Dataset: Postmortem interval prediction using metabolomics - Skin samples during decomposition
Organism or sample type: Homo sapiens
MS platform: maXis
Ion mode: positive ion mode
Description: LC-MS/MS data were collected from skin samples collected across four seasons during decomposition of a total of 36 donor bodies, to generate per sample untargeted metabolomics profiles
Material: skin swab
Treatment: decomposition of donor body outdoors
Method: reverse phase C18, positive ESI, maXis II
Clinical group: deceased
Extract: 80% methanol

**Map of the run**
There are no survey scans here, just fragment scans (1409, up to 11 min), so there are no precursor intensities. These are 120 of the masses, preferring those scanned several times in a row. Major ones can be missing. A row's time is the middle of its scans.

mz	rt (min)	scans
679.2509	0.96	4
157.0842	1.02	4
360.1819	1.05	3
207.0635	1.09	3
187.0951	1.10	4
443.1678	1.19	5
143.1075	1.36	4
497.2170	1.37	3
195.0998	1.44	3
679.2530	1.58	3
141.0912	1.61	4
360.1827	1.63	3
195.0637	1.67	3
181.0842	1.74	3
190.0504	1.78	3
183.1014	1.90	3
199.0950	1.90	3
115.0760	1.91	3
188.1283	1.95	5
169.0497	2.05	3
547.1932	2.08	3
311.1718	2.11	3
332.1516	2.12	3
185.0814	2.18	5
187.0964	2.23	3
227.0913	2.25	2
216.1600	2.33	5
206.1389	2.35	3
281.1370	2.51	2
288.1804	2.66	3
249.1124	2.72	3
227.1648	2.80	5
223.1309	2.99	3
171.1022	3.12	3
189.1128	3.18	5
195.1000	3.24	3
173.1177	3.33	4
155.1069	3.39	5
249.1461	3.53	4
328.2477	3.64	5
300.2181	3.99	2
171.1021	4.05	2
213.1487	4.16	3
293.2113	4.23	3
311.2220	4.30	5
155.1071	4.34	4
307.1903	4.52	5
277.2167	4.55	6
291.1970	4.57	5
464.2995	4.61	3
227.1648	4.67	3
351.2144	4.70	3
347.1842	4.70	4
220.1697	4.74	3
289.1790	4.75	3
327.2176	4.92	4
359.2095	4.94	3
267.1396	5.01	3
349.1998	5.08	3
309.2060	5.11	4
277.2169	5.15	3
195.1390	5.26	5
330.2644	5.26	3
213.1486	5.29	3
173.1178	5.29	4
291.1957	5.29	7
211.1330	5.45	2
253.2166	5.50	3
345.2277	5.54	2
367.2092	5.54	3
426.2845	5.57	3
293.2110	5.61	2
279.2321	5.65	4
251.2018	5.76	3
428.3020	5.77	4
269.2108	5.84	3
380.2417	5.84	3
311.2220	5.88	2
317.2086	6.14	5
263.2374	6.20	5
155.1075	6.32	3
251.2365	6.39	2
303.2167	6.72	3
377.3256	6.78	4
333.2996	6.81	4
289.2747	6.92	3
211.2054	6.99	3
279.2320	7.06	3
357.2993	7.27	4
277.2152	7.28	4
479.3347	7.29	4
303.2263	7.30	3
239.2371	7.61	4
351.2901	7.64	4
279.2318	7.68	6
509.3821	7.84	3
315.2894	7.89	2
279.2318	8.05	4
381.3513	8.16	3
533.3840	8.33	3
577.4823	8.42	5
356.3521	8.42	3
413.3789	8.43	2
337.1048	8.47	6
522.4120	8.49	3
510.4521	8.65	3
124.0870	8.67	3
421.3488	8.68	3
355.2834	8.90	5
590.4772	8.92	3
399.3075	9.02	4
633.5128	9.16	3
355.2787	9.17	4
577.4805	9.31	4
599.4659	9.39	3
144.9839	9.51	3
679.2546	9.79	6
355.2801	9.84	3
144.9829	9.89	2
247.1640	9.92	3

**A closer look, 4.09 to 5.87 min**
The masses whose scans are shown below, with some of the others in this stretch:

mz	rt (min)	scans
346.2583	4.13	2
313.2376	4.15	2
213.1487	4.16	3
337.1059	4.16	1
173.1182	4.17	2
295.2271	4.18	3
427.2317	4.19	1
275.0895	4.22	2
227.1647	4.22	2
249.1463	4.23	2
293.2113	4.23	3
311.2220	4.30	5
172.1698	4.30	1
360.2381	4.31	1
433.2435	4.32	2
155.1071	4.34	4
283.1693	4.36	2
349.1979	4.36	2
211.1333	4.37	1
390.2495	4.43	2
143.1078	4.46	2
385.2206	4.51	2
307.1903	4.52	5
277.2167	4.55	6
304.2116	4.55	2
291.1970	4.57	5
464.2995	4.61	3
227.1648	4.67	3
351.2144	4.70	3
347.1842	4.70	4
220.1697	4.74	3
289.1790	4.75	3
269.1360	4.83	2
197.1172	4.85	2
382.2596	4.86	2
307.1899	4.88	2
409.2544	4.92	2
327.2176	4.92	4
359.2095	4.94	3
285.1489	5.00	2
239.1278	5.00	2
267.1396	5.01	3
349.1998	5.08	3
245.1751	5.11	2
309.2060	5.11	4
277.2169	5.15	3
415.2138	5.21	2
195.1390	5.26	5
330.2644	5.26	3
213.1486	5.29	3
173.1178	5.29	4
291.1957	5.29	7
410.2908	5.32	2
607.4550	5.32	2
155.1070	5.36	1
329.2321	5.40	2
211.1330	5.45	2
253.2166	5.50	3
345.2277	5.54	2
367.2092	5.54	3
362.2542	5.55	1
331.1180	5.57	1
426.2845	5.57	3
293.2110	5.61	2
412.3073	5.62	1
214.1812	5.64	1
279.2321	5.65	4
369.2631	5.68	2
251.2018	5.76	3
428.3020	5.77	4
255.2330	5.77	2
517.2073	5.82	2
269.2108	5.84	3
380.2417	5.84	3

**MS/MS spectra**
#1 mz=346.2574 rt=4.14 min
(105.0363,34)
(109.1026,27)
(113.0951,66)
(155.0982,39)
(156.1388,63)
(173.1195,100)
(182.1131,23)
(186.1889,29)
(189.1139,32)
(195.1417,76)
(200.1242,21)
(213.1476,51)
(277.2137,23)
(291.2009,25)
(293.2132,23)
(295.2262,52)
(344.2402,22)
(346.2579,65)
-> Composition C18H36NO5+; not identified further. This scan alone may not settle the call.

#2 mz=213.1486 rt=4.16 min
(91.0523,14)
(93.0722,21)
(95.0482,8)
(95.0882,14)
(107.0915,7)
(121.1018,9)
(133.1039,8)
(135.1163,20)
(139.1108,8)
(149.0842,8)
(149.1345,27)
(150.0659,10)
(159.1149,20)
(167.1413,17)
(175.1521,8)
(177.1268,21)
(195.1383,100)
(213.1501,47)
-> Ion C12H21O3+, likely [M+H]+ of C12H20O3; structure open. This scan alone may not settle the call.
Peaks:
- 95.0482 C6H7O+
- 121.1018 C9H13+ (loss of C3H8O3)
- 135.1163 C10H15+ (loss of C2H6O3)
- 139.1108 C9H15O+ (loss of C3H6O2)
- 167.1413 C11H19O+ (loss of CH2O2)
- 177.1268 C12H17O+ (loss of 2 H2O)
- 195.1383 C12H19O2+ (loss of H2O)
- 213.1501 precursor

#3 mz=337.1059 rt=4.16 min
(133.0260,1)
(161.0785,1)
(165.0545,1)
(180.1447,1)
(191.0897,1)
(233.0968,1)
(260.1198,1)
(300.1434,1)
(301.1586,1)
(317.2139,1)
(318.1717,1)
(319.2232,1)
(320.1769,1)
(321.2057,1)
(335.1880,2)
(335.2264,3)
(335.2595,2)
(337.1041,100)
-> Best ion formula, uncertain: C18H18NaO5+. This ion alone may not settle the call.

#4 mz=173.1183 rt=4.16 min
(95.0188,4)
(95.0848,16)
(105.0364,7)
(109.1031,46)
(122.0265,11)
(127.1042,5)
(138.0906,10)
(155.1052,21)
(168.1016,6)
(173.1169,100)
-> Composition C9H17O3+; not identified further. This scan alone may not settle the call.

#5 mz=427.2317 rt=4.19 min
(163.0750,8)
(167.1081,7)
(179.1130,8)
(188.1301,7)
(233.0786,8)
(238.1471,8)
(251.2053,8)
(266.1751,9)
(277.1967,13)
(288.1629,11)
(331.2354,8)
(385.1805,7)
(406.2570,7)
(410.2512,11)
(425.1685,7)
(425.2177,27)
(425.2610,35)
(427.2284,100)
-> Best ion formula, uncertain: C20H36NaO8+. This ion alone may not settle the call.

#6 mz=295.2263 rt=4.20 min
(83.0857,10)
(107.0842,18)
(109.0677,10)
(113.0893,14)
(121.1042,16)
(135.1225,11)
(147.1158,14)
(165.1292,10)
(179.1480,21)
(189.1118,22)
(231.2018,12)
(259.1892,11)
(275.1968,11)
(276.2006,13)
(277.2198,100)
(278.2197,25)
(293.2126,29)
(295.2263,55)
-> Composition C18H31O3+; not identified further.

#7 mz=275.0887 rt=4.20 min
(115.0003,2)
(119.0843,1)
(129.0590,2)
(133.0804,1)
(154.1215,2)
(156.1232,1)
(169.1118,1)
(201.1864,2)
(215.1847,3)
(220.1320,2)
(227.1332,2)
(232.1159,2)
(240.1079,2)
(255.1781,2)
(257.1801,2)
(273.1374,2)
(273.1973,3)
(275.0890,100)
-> Composition C13H16NaO5+; not identified further. This ion alone may not settle the call.

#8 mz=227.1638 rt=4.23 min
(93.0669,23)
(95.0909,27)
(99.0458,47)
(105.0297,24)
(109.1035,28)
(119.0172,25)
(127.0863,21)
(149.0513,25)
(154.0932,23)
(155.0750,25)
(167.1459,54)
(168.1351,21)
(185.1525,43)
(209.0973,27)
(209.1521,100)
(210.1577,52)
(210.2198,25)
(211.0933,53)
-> Neutral losses: C2H2O to 185.1525. Small ions: 99.0458 C5H7O2+.

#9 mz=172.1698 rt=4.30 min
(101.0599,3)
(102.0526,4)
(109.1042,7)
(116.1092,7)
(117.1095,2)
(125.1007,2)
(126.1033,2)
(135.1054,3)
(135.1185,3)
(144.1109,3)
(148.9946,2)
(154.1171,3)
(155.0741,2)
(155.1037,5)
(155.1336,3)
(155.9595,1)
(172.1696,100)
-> Composition C10H22NO+; not identified further. This scan alone may not settle the call.

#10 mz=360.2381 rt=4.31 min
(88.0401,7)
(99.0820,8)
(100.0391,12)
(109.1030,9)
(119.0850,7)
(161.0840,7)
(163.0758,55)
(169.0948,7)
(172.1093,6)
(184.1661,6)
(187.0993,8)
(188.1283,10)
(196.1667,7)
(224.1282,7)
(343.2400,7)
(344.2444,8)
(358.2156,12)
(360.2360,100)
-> Small ions: 109.1030 C8H13+, 99.0820 C6H11O+, 88.0401 C3H6NO2+.

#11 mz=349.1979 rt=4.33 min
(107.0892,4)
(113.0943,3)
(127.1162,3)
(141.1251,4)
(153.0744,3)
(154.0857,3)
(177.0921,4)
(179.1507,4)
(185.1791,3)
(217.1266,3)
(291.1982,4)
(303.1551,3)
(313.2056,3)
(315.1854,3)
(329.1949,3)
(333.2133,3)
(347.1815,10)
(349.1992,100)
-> Best ion formula, uncertain: C18H30NaO5+. This ion alone may not settle the call.

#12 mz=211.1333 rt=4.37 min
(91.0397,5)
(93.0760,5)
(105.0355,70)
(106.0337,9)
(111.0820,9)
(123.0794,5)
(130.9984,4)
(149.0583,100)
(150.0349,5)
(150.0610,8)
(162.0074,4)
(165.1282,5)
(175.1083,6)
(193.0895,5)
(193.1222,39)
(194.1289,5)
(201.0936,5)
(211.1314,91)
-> Ion C12H19O3+, likely [M+H]+ of C12H18O3; structure open. This scan alone may not settle the call.
Peaks:
- 91.0397 C3H7O3+
- 111.0820 C7H11O+
- 123.0794 C8H11O+ (loss of C4H8O2)
- 149.0583 C9H9O2+
- 165.1282 C11H17O+ (loss of CH2O2)
- 193.1222 C12H17O2+ (loss of H2O)
- 211.1314 precursor

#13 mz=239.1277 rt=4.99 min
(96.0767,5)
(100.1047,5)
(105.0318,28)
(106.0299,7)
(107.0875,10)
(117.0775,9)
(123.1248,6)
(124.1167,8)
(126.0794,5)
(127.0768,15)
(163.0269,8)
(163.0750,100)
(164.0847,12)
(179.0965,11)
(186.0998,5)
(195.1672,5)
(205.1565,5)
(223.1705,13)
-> Best ion formula, uncertain: C13H19O4+.
Peaks:
- 105.0318 C7H5O+
- 127.0768 C7H11O2+
- 163.0750 C10H11O2+ (loss of C3H8O2)

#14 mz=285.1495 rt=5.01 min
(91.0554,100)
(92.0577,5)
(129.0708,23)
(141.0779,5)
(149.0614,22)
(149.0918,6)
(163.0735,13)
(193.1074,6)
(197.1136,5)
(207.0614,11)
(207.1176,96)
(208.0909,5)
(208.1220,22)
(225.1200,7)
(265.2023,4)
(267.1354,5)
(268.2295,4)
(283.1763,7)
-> Ion C18H21O3+, likely [M+H]+ of C18H20O3; structure open. This scan alone may not settle the call.
Structure candidates for C18H20O3 [M+H]+, most likely first:
- 3-Hydroxy-1,4-diphenylbutan-2-yl-acetate, CC(=O)OC(Cc1ccccc1)C(O)Cc1ccccc1 0.21
- COC(=O)C1=CC(C)CC2CC(c3ccccc3)C3OC123 0.04
- other 0.75
Peaks:
- 91.0554 C7H7+
- 129.0708 C10H9+
- 149.0614 C9H9O2+
- 207.1176 C16H15+ (loss of C2H6O3)
- 267.1354 C18H19O2+ (loss of H2O)

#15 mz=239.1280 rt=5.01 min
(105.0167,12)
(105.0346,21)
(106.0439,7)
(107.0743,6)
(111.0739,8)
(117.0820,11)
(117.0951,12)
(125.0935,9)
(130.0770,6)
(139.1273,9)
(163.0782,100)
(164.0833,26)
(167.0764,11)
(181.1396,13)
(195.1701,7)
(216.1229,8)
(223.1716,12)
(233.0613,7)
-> Composition C13H19O4+; not identified further. This scan alone may not settle the call. Much of the strong signal is not assigned to this ion.

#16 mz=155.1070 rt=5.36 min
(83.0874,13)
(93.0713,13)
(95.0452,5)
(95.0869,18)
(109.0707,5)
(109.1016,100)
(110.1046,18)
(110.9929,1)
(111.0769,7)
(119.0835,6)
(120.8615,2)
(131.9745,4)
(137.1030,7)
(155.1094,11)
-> Ion C9H15O2+, likely [M+H]+ of C9H14O2; structure open. This scan alone may not settle the call.
Peaks:
- 93.0713 C7H9+ (loss of C2H6O2)
- 95.0869 C7H11+ (loss of C2H4O2)
- 109.1016 C8H13+ (loss of CH2O2)

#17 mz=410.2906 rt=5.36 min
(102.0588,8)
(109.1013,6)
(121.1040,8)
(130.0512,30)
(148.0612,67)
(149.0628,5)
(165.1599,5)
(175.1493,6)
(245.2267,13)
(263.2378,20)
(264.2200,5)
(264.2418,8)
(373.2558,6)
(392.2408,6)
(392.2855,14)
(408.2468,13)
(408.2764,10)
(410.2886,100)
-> Ion C23H40NO5+, likely [M+H]+ of C23H39NO5; structure open.
Peaks:
- 109.1013 C8H13+
- 130.0512 C5H8NO3+
- 148.0612 C5H10NO4+
- 175.1493 C13H19+
- 245.2267 C18H29+
- 263.2378 C18H31O+
- 264.2200 C13H30NO4+
- 410.2886 precursor

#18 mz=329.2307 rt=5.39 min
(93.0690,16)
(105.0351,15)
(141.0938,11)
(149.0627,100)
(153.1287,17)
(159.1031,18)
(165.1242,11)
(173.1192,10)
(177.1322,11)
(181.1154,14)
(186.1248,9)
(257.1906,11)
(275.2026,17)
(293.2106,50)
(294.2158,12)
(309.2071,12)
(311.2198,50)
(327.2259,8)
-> Best ion formula, uncertain: C18H33O5+.
Peaks:
- 93.0690 C7H9+
- 105.0351 C7H5O+
- 153.1287 C10H17O+
- 159.1031 C8H15O3+
- 173.1192 C9H17O3+
- 257.1906 C18H25O+
- 275.2026 C18H27O2+ (loss of 3 H2O)
- 293.2106 C18H29O3+ (loss of 2 H2O)
- 311.2198 C18H31O4+ (loss of H2O)

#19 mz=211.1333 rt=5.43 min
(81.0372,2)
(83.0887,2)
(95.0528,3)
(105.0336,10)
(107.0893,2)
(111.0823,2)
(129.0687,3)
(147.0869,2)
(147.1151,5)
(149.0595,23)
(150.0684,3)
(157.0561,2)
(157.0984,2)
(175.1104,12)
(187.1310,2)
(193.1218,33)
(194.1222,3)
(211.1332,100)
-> Ion C12H19O3+, likely [M+H]+ of C12H18O3; structure open.
Peaks:
- 105.0336 C7H5O+
- 111.0823 C7H11O+
- 129.0687 C10H9+
- 149.0595 C9H9O2+
- 175.1104 C12H15O+ (loss of 2 H2O)
- 193.1218 C12H17O2+ (loss of H2O)
- 211.1332 precursor

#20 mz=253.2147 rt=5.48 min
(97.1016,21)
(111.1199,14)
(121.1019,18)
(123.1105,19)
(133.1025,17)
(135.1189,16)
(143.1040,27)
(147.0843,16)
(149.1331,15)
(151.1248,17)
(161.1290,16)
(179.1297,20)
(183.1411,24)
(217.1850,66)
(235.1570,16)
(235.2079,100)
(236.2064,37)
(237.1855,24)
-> Best ion formula, uncertain: C16H29O2+. Much of the strong signal is not assigned to this ion.

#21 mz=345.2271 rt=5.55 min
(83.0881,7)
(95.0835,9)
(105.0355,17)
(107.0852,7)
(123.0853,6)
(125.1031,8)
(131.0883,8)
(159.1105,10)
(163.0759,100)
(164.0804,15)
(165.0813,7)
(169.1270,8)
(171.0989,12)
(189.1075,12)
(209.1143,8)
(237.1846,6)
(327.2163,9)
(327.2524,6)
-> Best ion formula, uncertain: C18H33O6+. This scan alone may not settle the call.
Peaks:
- 107.0852 C8H11+
- 163.0759 C10H11O2+
- 237.1846 C15H25O2+
- 327.2163 C18H31O5+ (loss of H2O)

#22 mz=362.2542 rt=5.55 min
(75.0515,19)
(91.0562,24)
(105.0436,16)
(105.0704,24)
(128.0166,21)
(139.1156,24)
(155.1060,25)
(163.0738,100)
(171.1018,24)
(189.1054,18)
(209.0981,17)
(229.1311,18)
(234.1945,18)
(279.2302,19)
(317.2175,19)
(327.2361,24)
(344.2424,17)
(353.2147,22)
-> Tentative formulas, best first: C18H36NO6+, score 0.68. The first would be C18H35NO6 as [M+H]+. Under C18H36NO6+: fragment formulas: 344.2424 C18H34NO5+, 171.1018 C9H15O3+, 163.0738 C10H11O2+, 155.1060 C9H15O2+, 105.0704 C8H9+. Neutral losses: H2O to 344.2424.

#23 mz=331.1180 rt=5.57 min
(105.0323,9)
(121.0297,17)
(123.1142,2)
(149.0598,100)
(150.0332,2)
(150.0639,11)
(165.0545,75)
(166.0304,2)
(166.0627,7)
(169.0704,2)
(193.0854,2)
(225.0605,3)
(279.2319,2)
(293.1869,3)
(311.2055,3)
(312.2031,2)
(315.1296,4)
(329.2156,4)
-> Ion C18H19O6+, likely [M+H]+ of C18H18O6; structure open. This scan alone may not settle the call.
Structure candidates for C18H18O6 [M+H]+, most likely first:
- O=C(OCCOCCOC(=O)c1ccc(O)cc1)c1ccccc1 (in silico) 0.07
- O=C(OCCOCCOC(=O)c1ccccc1O)c1ccccc1 (in silico) 0.04
- other 0.89
Peaks:
- 105.0323 C7H5O+
- 121.0297 C7H5O2+
- 149.0598 C9H9O2+
- 165.0545 C9H9O3+

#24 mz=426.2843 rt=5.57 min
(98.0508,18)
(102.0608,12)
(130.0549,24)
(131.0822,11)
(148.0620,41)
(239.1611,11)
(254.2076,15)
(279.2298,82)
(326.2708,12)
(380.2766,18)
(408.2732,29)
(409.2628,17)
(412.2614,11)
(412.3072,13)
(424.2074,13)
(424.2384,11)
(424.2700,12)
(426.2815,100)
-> Best ion formula, uncertain: C23H40NO6+.

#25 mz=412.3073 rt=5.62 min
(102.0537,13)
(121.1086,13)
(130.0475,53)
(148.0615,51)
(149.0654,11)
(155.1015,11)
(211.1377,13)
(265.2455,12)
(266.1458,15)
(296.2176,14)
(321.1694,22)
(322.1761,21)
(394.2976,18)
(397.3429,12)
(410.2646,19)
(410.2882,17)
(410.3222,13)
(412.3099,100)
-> Composition C23H42NO5+; not identified further. This scan alone may not settle the call.

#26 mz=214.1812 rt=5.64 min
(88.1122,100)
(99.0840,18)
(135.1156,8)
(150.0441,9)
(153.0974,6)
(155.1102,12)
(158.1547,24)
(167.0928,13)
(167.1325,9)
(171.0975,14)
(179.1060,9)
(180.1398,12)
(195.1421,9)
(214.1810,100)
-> Tentative formulas, best first: C12H24NO2+, score 0.26. Small ions: 88.1122 C5H14N+.

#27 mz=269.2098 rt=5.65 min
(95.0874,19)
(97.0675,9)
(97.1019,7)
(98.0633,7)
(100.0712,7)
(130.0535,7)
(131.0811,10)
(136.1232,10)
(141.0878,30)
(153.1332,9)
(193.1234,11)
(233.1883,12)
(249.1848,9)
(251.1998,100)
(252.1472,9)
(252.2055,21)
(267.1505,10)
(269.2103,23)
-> Best ion formula, uncertain: C16H29O3+.
Peaks:
- 97.1019 C7H13+
- 233.1883 C16H25O+ (loss of 2 H2O)
- 251.1998 C16H27O2+ (loss of H2O)
- 269.2103 precursor

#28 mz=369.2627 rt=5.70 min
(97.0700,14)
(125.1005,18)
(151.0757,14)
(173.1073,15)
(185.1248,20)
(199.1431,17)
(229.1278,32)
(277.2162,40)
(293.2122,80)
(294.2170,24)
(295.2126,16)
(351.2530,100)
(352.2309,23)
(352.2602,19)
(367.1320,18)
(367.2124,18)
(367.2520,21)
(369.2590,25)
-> Best ion formula, uncertain: C21H37O5+.

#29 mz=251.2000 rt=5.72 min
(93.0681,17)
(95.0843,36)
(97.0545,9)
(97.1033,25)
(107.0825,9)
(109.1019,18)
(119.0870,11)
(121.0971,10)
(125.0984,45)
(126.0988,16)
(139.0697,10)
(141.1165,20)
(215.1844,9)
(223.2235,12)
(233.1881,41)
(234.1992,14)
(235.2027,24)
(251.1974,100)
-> Small ions: 109.1019 C8H13+.

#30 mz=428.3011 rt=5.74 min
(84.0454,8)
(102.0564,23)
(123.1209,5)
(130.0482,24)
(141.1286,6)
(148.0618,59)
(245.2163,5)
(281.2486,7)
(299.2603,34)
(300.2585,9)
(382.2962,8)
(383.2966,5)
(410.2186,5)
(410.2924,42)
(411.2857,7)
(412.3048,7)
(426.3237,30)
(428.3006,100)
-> Ion C23H42NO6+, likely [M+H]+ of C23H41NO6; structure open. Likely class: Carboxylic acids and derivatives.
Structure candidates for C23H41NO6 [M+H]+, most likely first:
- CCCCCCCCC1OC1CCCCCCCC(=O)NC(CCC(=O)O)C(=O)O (in silico) 0.14
- other 0.86
Peaks:
- 84.0454 C4H6NO+
- 102.0564 C4H8NO2+
- 130.0482 C5H8NO3+
- 141.1286 C9H17O+
- 148.0618 C5H10NO4+
- 281.2486 C18H33O2+
- 299.2603 C18H35O3+
- 382.2962 C22H40NO4+ (loss of CH2O2)
- 410.2924 C23H40NO5+ (loss of H2O)
- 428.3006 precursor

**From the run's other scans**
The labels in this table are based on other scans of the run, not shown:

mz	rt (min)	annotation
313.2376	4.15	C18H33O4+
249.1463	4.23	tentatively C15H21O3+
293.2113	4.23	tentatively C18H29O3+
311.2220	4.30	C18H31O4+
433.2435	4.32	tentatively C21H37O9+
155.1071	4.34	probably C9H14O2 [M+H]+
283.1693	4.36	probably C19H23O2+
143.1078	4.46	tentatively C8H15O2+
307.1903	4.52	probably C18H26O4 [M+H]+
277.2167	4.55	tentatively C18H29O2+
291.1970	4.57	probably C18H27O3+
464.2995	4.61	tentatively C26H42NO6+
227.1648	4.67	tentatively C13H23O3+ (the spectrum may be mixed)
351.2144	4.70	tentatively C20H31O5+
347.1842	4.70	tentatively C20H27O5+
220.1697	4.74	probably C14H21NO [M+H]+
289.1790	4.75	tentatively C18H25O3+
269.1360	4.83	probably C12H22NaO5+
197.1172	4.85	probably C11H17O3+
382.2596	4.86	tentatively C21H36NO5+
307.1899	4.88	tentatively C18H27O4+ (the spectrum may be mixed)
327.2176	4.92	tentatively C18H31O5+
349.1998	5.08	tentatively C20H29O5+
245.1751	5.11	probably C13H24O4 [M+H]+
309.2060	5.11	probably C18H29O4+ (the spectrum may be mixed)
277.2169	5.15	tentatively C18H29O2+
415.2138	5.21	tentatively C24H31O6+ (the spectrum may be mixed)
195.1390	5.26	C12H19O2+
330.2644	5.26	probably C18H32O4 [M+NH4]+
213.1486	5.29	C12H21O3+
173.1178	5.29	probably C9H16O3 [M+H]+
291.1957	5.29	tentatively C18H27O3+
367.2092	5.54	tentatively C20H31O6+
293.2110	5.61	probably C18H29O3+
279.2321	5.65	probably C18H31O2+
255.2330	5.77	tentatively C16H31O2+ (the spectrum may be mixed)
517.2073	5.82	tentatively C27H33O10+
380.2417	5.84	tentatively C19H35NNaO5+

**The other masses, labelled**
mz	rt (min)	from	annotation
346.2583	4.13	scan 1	probably C18H36NO5+
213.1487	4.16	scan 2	probably C12H20O3 [M+H]+
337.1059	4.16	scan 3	tentatively C18H18NaO5+
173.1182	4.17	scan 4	probably C9H17O3+
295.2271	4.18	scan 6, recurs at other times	probably C18H31O3+ (perhaps background, or a peak's tail)
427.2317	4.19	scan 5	tentatively C20H36NaO8+
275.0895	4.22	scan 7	probably C13H16NaO5+
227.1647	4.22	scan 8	not assigned
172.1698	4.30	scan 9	probably C10H22NO+
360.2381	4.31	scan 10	not assigned
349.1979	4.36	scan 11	tentatively C18H30NaO5+
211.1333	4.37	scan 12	probably C12H18O3 [M+H]+
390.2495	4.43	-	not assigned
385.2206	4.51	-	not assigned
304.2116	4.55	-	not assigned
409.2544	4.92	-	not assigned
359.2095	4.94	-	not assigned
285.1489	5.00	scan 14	probably C18H20O3 [M+H]+
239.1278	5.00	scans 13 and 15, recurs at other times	tentatively C13H19O4+ (perhaps background, or a peak's tail)
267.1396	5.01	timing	probably [M+H-H2O]+ of the molecule that gives 285.1489 (C18H20O3)
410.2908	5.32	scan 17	probably C23H39NO5 [M+H]+
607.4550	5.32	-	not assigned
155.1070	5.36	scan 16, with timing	probably [M+H-H2O]+ of the molecule that gives 173.1178 (C9H16O3)
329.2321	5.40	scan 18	tentatively C18H33O5+
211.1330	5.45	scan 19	probably C12H18O3 [M+H]+
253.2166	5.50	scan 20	tentatively C16H29O2+ (the spectrum may be mixed)
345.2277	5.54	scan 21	tentatively C18H33O6+
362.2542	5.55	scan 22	not assigned
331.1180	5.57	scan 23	probably C18H18O6 [M+H]+
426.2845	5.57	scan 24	tentatively C23H40NO6+
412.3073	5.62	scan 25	probably C23H42NO5+
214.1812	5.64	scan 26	not assigned
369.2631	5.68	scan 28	tentatively C21H37O5+
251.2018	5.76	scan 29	not assigned
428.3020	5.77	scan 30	probably C23H41NO6 [M+H]+
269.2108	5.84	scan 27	tentatively C16H29O3+

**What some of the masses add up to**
- At 5.00 min, 2 masses probably come from one molecule, C18H20O3: 285.1489 [M+H]+ and 267.1396 [M+H-H2O]+.
- At 5.29 min, 2 masses probably come from one molecule, C9H16O3: 173.1178 [M+H]+ and 155.1070 [M+H-H2O]+.